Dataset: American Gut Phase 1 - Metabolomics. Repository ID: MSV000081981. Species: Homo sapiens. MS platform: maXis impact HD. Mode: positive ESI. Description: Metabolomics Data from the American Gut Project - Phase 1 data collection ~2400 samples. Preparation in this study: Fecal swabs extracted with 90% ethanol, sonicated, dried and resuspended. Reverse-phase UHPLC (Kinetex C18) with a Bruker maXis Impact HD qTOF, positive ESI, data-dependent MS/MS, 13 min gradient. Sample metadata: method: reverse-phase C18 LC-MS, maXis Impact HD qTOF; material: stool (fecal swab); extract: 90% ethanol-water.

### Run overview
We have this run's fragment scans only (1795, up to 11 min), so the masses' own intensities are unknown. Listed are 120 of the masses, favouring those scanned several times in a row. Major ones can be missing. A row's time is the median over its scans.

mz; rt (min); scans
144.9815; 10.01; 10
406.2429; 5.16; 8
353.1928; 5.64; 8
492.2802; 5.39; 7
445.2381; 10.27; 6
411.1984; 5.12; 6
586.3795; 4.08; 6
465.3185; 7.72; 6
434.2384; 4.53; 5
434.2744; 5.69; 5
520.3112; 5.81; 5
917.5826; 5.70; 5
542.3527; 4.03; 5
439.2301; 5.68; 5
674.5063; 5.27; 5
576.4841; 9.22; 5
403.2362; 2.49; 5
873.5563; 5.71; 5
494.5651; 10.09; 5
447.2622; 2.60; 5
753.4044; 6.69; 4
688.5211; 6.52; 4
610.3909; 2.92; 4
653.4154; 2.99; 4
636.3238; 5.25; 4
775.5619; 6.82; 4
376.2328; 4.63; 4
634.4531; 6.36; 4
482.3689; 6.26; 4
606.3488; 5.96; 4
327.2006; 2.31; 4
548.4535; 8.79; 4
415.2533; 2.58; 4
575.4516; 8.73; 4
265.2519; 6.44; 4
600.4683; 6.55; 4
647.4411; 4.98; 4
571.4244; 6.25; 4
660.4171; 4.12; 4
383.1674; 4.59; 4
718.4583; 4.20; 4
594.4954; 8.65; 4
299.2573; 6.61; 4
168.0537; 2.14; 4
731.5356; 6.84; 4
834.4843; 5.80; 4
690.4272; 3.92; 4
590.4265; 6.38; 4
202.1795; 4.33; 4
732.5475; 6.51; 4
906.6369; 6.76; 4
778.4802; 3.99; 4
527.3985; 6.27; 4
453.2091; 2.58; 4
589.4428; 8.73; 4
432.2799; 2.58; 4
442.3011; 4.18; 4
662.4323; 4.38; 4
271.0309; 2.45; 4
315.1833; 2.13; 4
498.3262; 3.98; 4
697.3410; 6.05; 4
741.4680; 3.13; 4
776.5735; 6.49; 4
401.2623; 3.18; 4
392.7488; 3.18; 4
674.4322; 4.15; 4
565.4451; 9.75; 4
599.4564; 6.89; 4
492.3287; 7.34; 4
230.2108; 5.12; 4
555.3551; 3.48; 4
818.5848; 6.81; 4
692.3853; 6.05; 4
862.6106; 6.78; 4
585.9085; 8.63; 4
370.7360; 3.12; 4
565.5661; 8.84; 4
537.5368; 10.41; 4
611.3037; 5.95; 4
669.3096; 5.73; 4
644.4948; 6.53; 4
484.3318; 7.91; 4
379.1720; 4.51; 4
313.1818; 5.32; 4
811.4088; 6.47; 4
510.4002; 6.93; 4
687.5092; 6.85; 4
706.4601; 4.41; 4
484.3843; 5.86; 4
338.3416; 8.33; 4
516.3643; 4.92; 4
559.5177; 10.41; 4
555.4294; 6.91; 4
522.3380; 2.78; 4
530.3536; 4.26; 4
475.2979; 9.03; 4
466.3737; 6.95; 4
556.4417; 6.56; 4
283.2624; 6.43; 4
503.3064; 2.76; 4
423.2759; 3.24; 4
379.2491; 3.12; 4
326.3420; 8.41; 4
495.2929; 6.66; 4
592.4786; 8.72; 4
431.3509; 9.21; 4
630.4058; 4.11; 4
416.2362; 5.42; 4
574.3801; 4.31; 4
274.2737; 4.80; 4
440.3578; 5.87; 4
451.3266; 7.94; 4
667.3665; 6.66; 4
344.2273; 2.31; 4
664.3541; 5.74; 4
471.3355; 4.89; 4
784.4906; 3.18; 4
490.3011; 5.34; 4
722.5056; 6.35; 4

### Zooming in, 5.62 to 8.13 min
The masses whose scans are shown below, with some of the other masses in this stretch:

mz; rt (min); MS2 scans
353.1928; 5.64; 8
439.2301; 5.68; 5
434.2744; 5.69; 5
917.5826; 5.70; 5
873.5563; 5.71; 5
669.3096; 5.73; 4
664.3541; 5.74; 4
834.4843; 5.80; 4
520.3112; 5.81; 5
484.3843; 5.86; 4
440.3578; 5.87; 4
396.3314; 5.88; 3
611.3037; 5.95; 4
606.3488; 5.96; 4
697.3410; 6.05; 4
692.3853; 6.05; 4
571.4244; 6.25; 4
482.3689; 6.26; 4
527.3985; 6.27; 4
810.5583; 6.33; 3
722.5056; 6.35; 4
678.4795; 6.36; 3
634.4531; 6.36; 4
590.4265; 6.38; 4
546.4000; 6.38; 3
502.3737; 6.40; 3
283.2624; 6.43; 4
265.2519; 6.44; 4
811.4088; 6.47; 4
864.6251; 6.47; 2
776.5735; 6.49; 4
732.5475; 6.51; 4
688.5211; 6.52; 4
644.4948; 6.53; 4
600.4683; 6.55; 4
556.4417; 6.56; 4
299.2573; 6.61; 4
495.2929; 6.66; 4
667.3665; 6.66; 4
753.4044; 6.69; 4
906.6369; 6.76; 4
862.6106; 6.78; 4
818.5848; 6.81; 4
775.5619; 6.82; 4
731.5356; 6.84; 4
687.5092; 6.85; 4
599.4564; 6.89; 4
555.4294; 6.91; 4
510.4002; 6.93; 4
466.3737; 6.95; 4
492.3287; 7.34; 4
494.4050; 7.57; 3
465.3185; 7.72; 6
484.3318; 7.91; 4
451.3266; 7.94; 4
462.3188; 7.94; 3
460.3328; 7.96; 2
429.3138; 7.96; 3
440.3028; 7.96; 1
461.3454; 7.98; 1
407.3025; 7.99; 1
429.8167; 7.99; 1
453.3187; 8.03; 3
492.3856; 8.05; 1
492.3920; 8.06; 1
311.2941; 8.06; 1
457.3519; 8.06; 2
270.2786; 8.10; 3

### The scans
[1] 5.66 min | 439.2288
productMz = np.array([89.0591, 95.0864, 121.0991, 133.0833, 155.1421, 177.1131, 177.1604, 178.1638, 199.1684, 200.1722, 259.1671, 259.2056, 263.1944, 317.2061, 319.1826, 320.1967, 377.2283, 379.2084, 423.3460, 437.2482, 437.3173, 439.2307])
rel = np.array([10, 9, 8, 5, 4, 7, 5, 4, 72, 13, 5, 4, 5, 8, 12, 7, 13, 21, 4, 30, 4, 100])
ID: C21H36NaO8+; most likely C21H36O8 as [M+Na]+. No structure assigned. Confidence 0.89. Likely class: Carboxylic acids and derivatives.
Structure candidates for C21H36O8 [M+Na]+, most likely first: [(2S,3S,4R)-2,3,4-triacetyloxytridecyl] acetate, CCCCCCCCCC(OC(C)=O)C(OC(C)=O)C(COC(C)=O)OC(C)=O: 16%; [7-acetyloxy-4,4-bis(3-acetyloxypropyl)heptyl] acetate, CC(=O)OCCCC(CCCOC(C)=O)(CCCOC(C)=O)CCCOC(C)=O: 9%; other: 75%
Assigned peaks: 89.0591 = C4H9O2+; 155.1421 = C10H19O+; 199.1684 = C12H23O2+; 259.1671 = C15H24NaO2+; 259.2056 = C18H27O+; 317.2061 = C18H30NaO3+; 377.2283 = C20H34NaO5+; 379.2084 = C19H32NaO6+; 439.2307 = precursor

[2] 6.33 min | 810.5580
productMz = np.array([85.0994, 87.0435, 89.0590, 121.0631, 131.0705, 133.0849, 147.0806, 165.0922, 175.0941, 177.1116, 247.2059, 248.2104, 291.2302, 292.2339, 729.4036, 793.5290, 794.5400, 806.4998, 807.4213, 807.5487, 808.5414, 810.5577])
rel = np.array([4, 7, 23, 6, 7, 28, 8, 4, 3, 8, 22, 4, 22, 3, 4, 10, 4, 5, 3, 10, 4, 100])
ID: Tentatively CCCCCCCCCc1ccc(OCCOCCOCCOCCOCCOCCOCCOCCOCCOCCOCCOCCOCCO)cc1 or a related isomer (C41H76O14, [M+NH4]+). Confidence 0.52.
Structure candidates for C41H76O14 [M+NH4]+, most likely first: CCCCCCCCCc1ccc(OCCOCCOCCOCCOCCOCCOCCOCCOCCOCCOCCOCCOCCO)cc1: 23%; CCCCCCC(C)(C)c1ccc(OCCOCCOCCOCCOCCOCCOCCOCCOCCOCCOCCOCCOCCO)cc1: 5%; CCC(C)CCC(CC)c1ccc(OCCOCCOCCOCCOCCOCCOCCOCCOCCOCCOCCOCCOCCO)cc1: 5%; CCCCCC(C)(CC)c1ccc(OCCOCCOCCOCCOCCOCCOCCOCCOCCOCCOCCOCCOCCO)cc1: 3%; other: 64%
Assigned peaks: 87.0435 = C4H7O2+; 89.0590 = C4H9O2+; 131.0705 = C6H11O3+; 133.0849 = C6H13O3+; 147.0806 = C10H11O+; 247.2059 = C17H27O+; 291.2302 = C19H31O2+; 793.5290 = C41H77O14+; 810.5577 = precursor

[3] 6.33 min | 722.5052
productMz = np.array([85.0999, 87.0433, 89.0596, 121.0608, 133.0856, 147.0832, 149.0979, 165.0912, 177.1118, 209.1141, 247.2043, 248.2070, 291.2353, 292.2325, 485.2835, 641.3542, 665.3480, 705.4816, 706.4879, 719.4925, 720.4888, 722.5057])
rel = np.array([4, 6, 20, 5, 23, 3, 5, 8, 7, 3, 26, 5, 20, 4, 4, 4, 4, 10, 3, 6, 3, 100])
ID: Tentatively CCCCCCCCCc1ccc(OCCOCCOCCOCCOCCOCCOCCOCCOCCOCCOCCO)cc1 (C37H68O12, [M+NH4]+).

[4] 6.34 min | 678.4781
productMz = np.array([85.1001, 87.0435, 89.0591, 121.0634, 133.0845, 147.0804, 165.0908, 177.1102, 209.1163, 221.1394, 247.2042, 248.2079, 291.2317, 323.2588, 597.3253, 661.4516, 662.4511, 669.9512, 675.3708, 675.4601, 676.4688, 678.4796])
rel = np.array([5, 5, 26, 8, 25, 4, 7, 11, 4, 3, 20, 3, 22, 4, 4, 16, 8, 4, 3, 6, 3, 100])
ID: C35H68NO11+; most likely C35H64O11 as [M+NH4]+. No structure assigned. Confidence 0.75.
Structure candidates for C35H64O11 [M+NH4]+, most likely first: CCCCCCCCCc1ccc(OCCOCCOCCOCCOCCOCCOCCOCCOCCOCCO)cc1: 27%; CCCCCCC(C)(C)c1ccc(OCCOCCOCCOCCOCCOCCOCCOCCOCCOCCO)cc1: 16%; CC(C)CC(C)CC(C)c1ccc(OCCOCCOCCOCCOCCOCCOCCOCCOCCOCCO)cc1: 4%; other: 53%
Assigned peaks: 85.1001 = C6H13+; 87.0435 = C4H7O2+; 89.0591 = C4H9O2+; 147.0804 = C10H11O+; 165.0908 = C10H13O2+; 209.1163 = C12H17O3+; 221.1394 = C13H19NO2+•; 247.2042 = C17H27O+; 291.2317 = C19H31O2+; 323.2588 = C20H35O3+; 661.4516 = C35H65O11+; 678.4796 = precursor

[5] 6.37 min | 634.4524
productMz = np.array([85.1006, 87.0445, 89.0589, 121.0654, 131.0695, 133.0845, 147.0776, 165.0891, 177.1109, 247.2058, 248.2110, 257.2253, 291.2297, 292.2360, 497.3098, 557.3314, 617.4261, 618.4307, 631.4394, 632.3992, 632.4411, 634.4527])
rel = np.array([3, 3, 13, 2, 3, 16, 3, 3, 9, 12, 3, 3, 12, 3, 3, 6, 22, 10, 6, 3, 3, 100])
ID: Tentatively Nonoxynol-9, CCCCCCCCCc1ccc(OCCOCCOCCOCCOCCOCCOCCOCCOCCO)cc1 (C33H60O10, [M+NH4]+). Confidence 0.68.
Structure candidates for C33H60O10 [M+NH4]+, most likely first: Nonoxynol-9, CCCCCCCCCc1ccc(OCCOCCOCCOCCOCCOCCOCCOCCOCCO)cc1: 68%; CCC(C)CC(C)(CC)c1ccc(OCCOCCOCCOCCOCCOCCOCCOCCOCCO)cc1: 5%; CCC(C)CCC(CC)c1ccc(OCCOCCOCCOCCOCCOCCOCCOCCOCCO)cc1: 5%; CCCCCCC(C)(C)c1ccc(OCCOCCOCCOCCOCCOCCOCCOCCOCCO)cc1: 3%; other: 19%
Assigned peaks: 85.1006 = C6H13+; 87.0445 = C4H7O2+; 89.0589 = C4H9O2+; 121.0654 = C8H9O+; 131.0695 = C6H11O3+; 247.2058 = C17H27O+; 257.2253 = C19H29+; 291.2297 = C19H31O2+; 617.4261 = C33H61O10+; 634.4527 = precursor

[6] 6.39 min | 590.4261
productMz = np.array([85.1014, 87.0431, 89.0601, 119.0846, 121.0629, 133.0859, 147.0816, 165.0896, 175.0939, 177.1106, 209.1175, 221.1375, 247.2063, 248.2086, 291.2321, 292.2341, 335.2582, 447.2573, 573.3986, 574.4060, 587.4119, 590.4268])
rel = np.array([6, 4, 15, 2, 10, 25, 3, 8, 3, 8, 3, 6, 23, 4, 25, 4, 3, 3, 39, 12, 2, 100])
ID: C31H60NO9+; most likely C31H56O9 as [M+NH4]+. No structure assigned. Confidence 0.78.
Structure candidates for C31H56O9 [M+NH4]+, most likely first: CCCCCCC(C)(C)c1ccc(OCCOCCOCCOCCOCCOCCOCCOCCO)cc1: 19%; CCCCCCCCCc1ccc(OCCOCCOCCOCCOCCOCCOCCOCCO)cc1: 18%; other: 63%
Assigned peaks: 85.1014 = C6H13+; 87.0431 = C4H7O2+; 119.0846 = C9H11+; 209.1175 = C12H17O3+; 247.2063 = C17H27O+; 291.2321 = C19H31O2+; 447.2573 = C22H39O9+; 573.3986 = C31H57O9+; 590.4268 = precursor

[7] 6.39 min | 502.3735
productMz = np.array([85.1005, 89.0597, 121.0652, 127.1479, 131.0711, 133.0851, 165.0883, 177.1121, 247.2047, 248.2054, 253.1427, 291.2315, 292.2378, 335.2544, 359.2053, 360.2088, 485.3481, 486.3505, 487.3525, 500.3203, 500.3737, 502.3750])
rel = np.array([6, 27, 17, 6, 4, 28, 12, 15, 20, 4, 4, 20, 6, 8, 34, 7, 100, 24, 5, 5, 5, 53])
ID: C27H52NO7+; most likely C27H48O7 as [M+NH4]+. No structure assigned. Confidence 0.83.
Structure candidates for C27H48O7 [M+NH4]+, most likely first: CCCCCCC(C)(C)c1ccc(OCCOCCOCCOCCOCCOCCO)cc1: 50%; other: 50%
Assigned peaks: 85.1005 = C6H13+; 121.0652 = C8H9O+; 127.1479 = C9H19+; 247.2047 = C17H27O+; 253.1427 = C14H21O4+; 359.2053 = C18H31O7+; 485.3481 = C27H49O7+; 502.3750 = precursor

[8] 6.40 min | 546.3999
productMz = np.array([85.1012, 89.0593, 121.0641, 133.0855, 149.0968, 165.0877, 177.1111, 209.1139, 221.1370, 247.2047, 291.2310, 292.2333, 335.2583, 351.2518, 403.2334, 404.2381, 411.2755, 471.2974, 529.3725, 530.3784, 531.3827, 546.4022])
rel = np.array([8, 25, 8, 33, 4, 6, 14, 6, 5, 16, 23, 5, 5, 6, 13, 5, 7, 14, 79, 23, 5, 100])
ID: C29H56NO8+; most likely C29H52O8 as [M+NH4]+. No structure assigned. Confidence 0.88.
Structure candidates for C29H52O8 [M+NH4]+, most likely first: CCCCCCC(C)(C)c1ccc(OCCOCCOCCOCCOCCOCCOCCO)cc1: 21%; CCCCCCCCCc1ccc(OCCOCCOCCOCCOCCOCCOCCO)cc1: 12%; other: 67%
Assigned peaks: 85.1012 = C6H13+; 121.0641 = C8H9O+; 149.0968 = C10H13O+; 247.2047 = C17H27O+; 291.2310 = C19H31O2+; 403.2334 = C20H35O8+; 529.3725 = C29H53O8+; 546.4022 = precursor

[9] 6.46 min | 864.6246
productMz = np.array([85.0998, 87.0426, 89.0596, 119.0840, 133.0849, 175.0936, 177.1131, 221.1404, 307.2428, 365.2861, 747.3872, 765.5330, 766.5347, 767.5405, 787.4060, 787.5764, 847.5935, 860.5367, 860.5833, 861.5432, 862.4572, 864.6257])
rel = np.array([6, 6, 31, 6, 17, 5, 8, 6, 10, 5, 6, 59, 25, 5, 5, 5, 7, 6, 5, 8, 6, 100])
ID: Ion formula probably C42H90NO16+. Confidence 0.57.
Structure candidates for C42H86O16 [M+NH4]+, most likely first: CCCCCCCCCCCCOCCOCCOCCOCCOCCOCCOCCOCCOCCOCCOCCOCCOCCOCCOCCO: 20%; CCCCCCCCOC(COCCOCCOCCOCCOCCOCCOCCO)CC(CO)OCC(C)OCC(C)OCC(C)OCC(C)OCC(C)O: 3%; other: 77%
Assigned peaks: 89.0596 = C4H9O2+; 133.0849 = C6H13O3+; 221.1404 = C13H19NO2+•; 307.2428 = C23H31+; 765.5330 = C40H77O13+; 787.5764 = C40H83O14+; 847.5935 = C42H87O16+; 864.6257 = precursor

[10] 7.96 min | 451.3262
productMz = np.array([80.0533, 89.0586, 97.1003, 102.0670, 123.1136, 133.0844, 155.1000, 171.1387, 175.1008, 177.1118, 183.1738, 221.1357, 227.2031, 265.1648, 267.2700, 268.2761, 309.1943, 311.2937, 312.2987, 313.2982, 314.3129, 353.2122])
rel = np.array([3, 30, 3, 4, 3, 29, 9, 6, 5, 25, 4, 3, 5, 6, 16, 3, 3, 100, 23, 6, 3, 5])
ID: Small ions: 171.1387 C10H19O2+, 89.0586 C4H9O2+. Ranked ion formulas (unconfirmed): C23H47O8+, score 0.30.

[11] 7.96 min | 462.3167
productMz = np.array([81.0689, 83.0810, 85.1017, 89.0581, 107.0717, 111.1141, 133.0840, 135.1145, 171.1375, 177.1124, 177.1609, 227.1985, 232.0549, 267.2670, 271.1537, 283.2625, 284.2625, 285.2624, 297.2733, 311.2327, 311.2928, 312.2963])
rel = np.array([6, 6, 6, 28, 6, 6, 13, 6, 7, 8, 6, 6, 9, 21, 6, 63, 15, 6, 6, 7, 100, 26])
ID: Small ions: 85.1017 C6H13+, 81.0689 C6H9+. Ranked ion formulas (unconfirmed): C22H44N3O7+, score 0.11.

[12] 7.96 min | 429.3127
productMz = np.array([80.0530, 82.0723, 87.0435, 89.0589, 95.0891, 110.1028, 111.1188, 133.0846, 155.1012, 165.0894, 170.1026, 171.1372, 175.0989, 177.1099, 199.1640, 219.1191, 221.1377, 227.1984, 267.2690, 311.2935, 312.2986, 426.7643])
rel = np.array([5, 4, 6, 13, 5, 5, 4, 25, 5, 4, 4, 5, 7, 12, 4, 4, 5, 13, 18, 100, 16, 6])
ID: Ion formula probably C26H41N2O3+. This scan alone may not settle the call.

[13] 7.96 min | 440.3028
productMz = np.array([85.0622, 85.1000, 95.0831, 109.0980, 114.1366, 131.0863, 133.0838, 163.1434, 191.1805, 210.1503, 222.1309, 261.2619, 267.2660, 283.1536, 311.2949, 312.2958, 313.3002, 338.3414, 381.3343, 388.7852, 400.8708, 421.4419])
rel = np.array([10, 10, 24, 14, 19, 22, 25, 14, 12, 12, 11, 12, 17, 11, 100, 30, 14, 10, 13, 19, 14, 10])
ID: Small ions: 163.1434 C7H19N2O2+, 85.1000 C6H13+.

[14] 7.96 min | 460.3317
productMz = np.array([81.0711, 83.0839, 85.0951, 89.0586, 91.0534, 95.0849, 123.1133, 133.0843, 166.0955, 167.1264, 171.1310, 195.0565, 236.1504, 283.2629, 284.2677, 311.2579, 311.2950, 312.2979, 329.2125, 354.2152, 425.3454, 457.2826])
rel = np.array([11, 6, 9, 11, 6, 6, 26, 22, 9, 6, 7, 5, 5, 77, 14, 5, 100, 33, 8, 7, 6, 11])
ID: Small ions: 95.0849 C7H11+, 91.0534 C7H7+, 89.0586 C4H9O2+.

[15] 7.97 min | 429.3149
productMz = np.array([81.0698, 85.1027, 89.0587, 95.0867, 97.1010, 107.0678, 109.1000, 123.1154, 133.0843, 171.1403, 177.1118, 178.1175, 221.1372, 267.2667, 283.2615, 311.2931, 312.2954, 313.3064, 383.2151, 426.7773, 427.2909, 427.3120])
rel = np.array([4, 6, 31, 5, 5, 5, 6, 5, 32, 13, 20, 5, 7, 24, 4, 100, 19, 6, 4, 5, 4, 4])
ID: Small ions: 97.1010 C7H13+, 89.0587 C4H9O2+.

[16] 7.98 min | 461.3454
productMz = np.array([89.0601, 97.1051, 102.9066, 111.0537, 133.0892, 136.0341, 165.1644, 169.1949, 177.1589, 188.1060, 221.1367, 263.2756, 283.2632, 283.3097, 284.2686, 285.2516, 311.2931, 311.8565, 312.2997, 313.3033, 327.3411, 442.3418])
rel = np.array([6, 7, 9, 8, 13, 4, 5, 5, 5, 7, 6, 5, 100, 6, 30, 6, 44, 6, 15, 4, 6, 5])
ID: Ion formula probably C25H49O7+. This scan alone may not settle the call. Confidence 0.77.
Structure candidates for C25H48O7 [M+H]+, most likely first: CCCCCCCCCCCCCCCC(=O)OCCOCCOCCOCC(=O)OC: 7%; CCCCCCCCCCCCCCCC(=O)OCCOCCOCCOCCC(=O)O: 6%; other: 87%
Assigned peaks: 165.1644 = C12H21+; 169.1949 = C12H25+; 283.2632 = C18H35O2+; 311.2931 = C20H39O2+

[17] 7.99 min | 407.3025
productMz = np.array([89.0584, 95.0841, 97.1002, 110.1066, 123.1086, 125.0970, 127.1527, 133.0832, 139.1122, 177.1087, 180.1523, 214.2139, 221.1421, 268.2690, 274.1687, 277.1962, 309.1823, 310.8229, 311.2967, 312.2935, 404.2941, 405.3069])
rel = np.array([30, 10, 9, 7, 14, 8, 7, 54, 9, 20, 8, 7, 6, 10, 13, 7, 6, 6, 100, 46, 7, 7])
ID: Ion formula probably C21H43O7+. This scan alone may not settle the call. Some main peaks are unassigned, so the spectrum may be mixed.

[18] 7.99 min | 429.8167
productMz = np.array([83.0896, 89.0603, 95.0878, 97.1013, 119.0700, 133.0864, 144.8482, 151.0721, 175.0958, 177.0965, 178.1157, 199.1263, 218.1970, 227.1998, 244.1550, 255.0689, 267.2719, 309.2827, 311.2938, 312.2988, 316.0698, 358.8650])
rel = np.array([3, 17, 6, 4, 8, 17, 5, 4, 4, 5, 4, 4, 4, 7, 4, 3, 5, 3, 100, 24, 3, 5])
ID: Small ions: 133.0864 C6H13O3+, 119.0700 C5H11O3+, 89.0603 C4H9O2+.

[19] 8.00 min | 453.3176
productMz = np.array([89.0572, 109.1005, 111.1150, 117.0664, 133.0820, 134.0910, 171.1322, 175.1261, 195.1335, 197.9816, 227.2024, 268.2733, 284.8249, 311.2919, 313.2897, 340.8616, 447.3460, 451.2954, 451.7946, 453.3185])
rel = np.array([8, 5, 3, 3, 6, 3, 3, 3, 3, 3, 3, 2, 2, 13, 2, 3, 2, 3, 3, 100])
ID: Tentatively Sorbitan stearate, CCCCCCCCCCCCCCCCCC(=O)OCC(O)C1OCC(O)C1O or a related isomer (C24H46O6, [M+Na]+).

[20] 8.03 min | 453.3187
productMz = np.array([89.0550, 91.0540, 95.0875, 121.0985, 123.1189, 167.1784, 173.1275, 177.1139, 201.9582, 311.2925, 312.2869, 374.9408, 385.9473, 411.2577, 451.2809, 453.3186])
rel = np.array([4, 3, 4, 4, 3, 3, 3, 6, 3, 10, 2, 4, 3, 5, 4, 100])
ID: Tentatively Sorbitan stearate, CCCCCCCCCCCCCCCCCC(=O)OCC(O)C1OCC(O)C1O or a related isomer (C24H46O6, [M+Na]+).

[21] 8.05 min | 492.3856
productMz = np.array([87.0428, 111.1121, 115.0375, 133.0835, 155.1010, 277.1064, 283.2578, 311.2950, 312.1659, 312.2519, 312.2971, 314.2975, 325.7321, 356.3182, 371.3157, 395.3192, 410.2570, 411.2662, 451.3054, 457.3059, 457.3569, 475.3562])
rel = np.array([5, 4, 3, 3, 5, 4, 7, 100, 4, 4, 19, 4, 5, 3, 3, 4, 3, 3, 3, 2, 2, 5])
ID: Ranked ion formulas (unconfirmed): C33H50NO2+, score 0.14.

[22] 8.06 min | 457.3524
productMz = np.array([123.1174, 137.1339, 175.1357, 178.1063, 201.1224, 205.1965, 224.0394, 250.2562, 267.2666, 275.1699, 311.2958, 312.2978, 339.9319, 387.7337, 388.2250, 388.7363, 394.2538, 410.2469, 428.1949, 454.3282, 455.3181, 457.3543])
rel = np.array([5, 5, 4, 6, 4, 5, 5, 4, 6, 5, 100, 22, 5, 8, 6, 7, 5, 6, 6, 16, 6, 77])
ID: Ion formula probably C26H49O6+. This scan alone may not settle the call. Confidence 0.80.
Assigned peaks: 123.1174 = C9H15+; 267.2666 = C18H35O+; 311.2958 = C20H39O2+; 457.3543 = precursor

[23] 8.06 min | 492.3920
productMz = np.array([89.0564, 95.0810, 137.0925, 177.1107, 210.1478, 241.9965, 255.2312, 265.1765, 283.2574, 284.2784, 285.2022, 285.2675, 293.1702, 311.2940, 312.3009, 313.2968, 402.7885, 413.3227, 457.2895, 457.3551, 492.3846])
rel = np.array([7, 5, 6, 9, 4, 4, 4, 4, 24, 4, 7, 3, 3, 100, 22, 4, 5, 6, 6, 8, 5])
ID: Tentatively 2-[2-[2-(2-octadecanoyloxyethoxy)ethoxy]ethoxy]acetic acid, CCCCCCCCCCCCCCCCCC(=O)OCCOCCOCCOCC(=O)O or a related isomer (C26H50O7, [M+NH4]+). This scan alone may not settle the call. Confidence 0.65.
Assigned peaks: 255.2312 = C16H31O2+; 311.2940 = C20H39O2+; 413.3227 = C24H45O5+; 492.3846 = precursor

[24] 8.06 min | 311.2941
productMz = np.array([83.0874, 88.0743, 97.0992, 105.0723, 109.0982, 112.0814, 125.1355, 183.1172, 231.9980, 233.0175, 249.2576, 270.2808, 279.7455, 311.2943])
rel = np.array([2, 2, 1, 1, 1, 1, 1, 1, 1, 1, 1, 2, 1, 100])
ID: C20H39O2+; most likely C20H38O2 as [M+H]+. No structure assigned.

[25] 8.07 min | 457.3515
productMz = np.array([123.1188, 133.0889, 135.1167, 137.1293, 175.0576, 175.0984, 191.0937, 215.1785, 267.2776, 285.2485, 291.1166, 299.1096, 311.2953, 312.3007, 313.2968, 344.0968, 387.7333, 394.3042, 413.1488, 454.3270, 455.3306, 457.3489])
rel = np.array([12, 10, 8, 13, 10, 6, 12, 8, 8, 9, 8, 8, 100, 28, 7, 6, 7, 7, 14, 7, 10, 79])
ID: Comes out with scan 23, and the two masses fit one molecule, C26H50O7, as [M+NH4]+ there and [M+H-H2O]+ here. So this ion is probably C26H49O6+.
Assigned peaks: 135.1167 = C10H15+; 215.1785 = C16H23+; 311.2953 = C20H39O2+; 457.3489 = precursor

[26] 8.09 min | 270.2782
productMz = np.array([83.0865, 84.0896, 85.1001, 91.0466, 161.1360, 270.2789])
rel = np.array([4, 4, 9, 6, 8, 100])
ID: Composition C17H36NO+; not identified further. This scan alone may not settle the call.

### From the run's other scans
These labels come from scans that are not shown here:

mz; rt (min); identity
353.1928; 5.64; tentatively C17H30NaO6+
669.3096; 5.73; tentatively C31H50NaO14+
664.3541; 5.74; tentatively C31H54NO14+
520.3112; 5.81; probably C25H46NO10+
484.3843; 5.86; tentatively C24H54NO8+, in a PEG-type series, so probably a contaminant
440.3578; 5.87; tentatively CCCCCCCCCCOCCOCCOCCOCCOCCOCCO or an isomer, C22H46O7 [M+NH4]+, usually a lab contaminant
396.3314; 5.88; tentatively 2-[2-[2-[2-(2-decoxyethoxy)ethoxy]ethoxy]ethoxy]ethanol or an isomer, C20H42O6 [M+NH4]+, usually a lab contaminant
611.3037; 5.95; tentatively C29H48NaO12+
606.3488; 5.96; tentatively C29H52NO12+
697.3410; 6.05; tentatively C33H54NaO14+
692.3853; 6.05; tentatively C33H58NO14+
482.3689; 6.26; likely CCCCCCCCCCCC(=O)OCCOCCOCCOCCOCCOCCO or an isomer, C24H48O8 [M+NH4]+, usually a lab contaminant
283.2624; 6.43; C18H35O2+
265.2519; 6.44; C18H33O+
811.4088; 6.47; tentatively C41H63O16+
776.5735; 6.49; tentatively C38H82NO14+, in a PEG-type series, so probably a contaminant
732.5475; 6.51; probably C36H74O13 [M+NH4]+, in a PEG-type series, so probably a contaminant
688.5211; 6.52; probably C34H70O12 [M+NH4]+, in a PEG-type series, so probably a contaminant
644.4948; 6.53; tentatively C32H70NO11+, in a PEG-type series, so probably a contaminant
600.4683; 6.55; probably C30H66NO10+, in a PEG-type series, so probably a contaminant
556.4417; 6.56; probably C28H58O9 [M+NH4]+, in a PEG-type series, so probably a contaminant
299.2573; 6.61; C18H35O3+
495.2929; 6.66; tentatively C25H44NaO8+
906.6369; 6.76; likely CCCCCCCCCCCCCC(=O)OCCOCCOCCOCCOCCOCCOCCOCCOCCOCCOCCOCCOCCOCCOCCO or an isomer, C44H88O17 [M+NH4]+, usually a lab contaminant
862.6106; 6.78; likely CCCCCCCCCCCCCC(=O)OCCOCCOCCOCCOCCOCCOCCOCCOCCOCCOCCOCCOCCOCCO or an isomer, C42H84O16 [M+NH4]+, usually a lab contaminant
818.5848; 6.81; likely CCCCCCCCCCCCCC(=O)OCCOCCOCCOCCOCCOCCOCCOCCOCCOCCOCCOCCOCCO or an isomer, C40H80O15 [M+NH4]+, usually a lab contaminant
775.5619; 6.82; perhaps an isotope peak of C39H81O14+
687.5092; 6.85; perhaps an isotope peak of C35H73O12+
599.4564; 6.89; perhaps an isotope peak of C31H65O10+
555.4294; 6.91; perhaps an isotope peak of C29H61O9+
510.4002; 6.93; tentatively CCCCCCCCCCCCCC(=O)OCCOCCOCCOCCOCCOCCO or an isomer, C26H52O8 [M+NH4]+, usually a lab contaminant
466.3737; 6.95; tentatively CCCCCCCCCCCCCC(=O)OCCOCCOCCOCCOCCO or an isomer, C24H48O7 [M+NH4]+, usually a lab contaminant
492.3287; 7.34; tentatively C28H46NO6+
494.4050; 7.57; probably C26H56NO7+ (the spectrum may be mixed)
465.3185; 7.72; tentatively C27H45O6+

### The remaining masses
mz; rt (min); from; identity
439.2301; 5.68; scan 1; probably C21H36O8 [M+Na]+
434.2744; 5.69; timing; probably [M+NH4]+ of the molecule that gives 439.2301 (C21H36O8)
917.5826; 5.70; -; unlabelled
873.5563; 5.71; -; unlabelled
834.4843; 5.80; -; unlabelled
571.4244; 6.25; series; probably a PEG-type polymer or detergent, in a series 44.026 Da apart in neutral mass
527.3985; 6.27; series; probably a PEG-type polymer or detergent, in a series 44.026 Da apart in neutral mass
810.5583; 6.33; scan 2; tentatively CCCCCCCCCc1ccc(OCCOCCOCCOCCOCCOCCOCCOCCOCCOCCOCCOCCOCCO)cc1 or an isomer, C41H76O14 [M+NH4]+, usually a lab contaminant
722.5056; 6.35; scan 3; tentatively CCCCCCCCCc1ccc(OCCOCCOCCOCCOCCOCCOCCOCCOCCOCCOCCO)cc1, C37H68O12 [M+NH4]+, usually a lab contaminant
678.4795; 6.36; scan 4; probably C35H64O11 [M+NH4]+, in a PEG-type series, so probably a contaminant
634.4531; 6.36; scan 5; tentatively Nonoxynol-9, C33H60O10 [M+NH4]+, usually a lab contaminant
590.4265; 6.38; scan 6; probably C31H56O9 [M+NH4]+, in a PEG-type series, so probably a contaminant
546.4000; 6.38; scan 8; probably C29H52O8 [M+NH4]+, in a PEG-type series, so probably a contaminant
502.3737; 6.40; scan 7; probably C27H48O7 [M+NH4]+, in a PEG-type series, so probably a contaminant
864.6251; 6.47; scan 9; tentatively C42H90NO16+, in a PEG-type series, so probably a contaminant
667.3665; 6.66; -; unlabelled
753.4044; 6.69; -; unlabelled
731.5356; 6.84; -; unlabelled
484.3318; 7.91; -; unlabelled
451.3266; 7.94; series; probably a PEG-type polymer or detergent, in a series 44.026 Da apart in neutral mass
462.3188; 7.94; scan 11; unlabelled
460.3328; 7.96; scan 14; unlabelled
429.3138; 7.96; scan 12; tentatively C26H41N2O3+
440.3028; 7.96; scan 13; unlabelled
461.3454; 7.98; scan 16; tentatively C25H49O7+
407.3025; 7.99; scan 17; tentatively C21H43O7+ (the spectrum may be mixed), in a PEG-type series, so probably a contaminant
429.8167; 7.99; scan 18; unlabelled
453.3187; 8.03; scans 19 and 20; tentatively Sorbitan stearate or an isomer, C24H46O6 [M+Na]+, usually a lab contaminant
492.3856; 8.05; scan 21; unlabelled
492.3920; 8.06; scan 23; tentatively 2-[2-[2-(2-octadecanoyloxyethoxy)ethoxy]ethoxy]acetic acid or an isomer, C26H50O7 [M+NH4]+, usually a lab contaminant
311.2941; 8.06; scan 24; probably C20H38O2 [M+H]+
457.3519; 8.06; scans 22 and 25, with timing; probably [M+H-H2O]+ of the molecule that gives 492.3920 (C26H50O7), usually a lab contaminant
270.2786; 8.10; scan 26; probably C17H36NO+

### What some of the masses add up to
- At 5.68 min, 2 masses probably come from one molecule, C21H36O8: 439.2301 [M+Na]+ and 434.2744 [M+NH4]+.
- At 8.06 min, 2 masses probably come from one molecule, tentatively 2-[2-[2-(2-octadecanoyloxyethoxy)ethoxy]ethoxy]acetic acid or an isomer (C26H50O7), usually a lab contaminant: 492.3920 [M+NH4]+ and 457.3519 [M+H-H2O]+.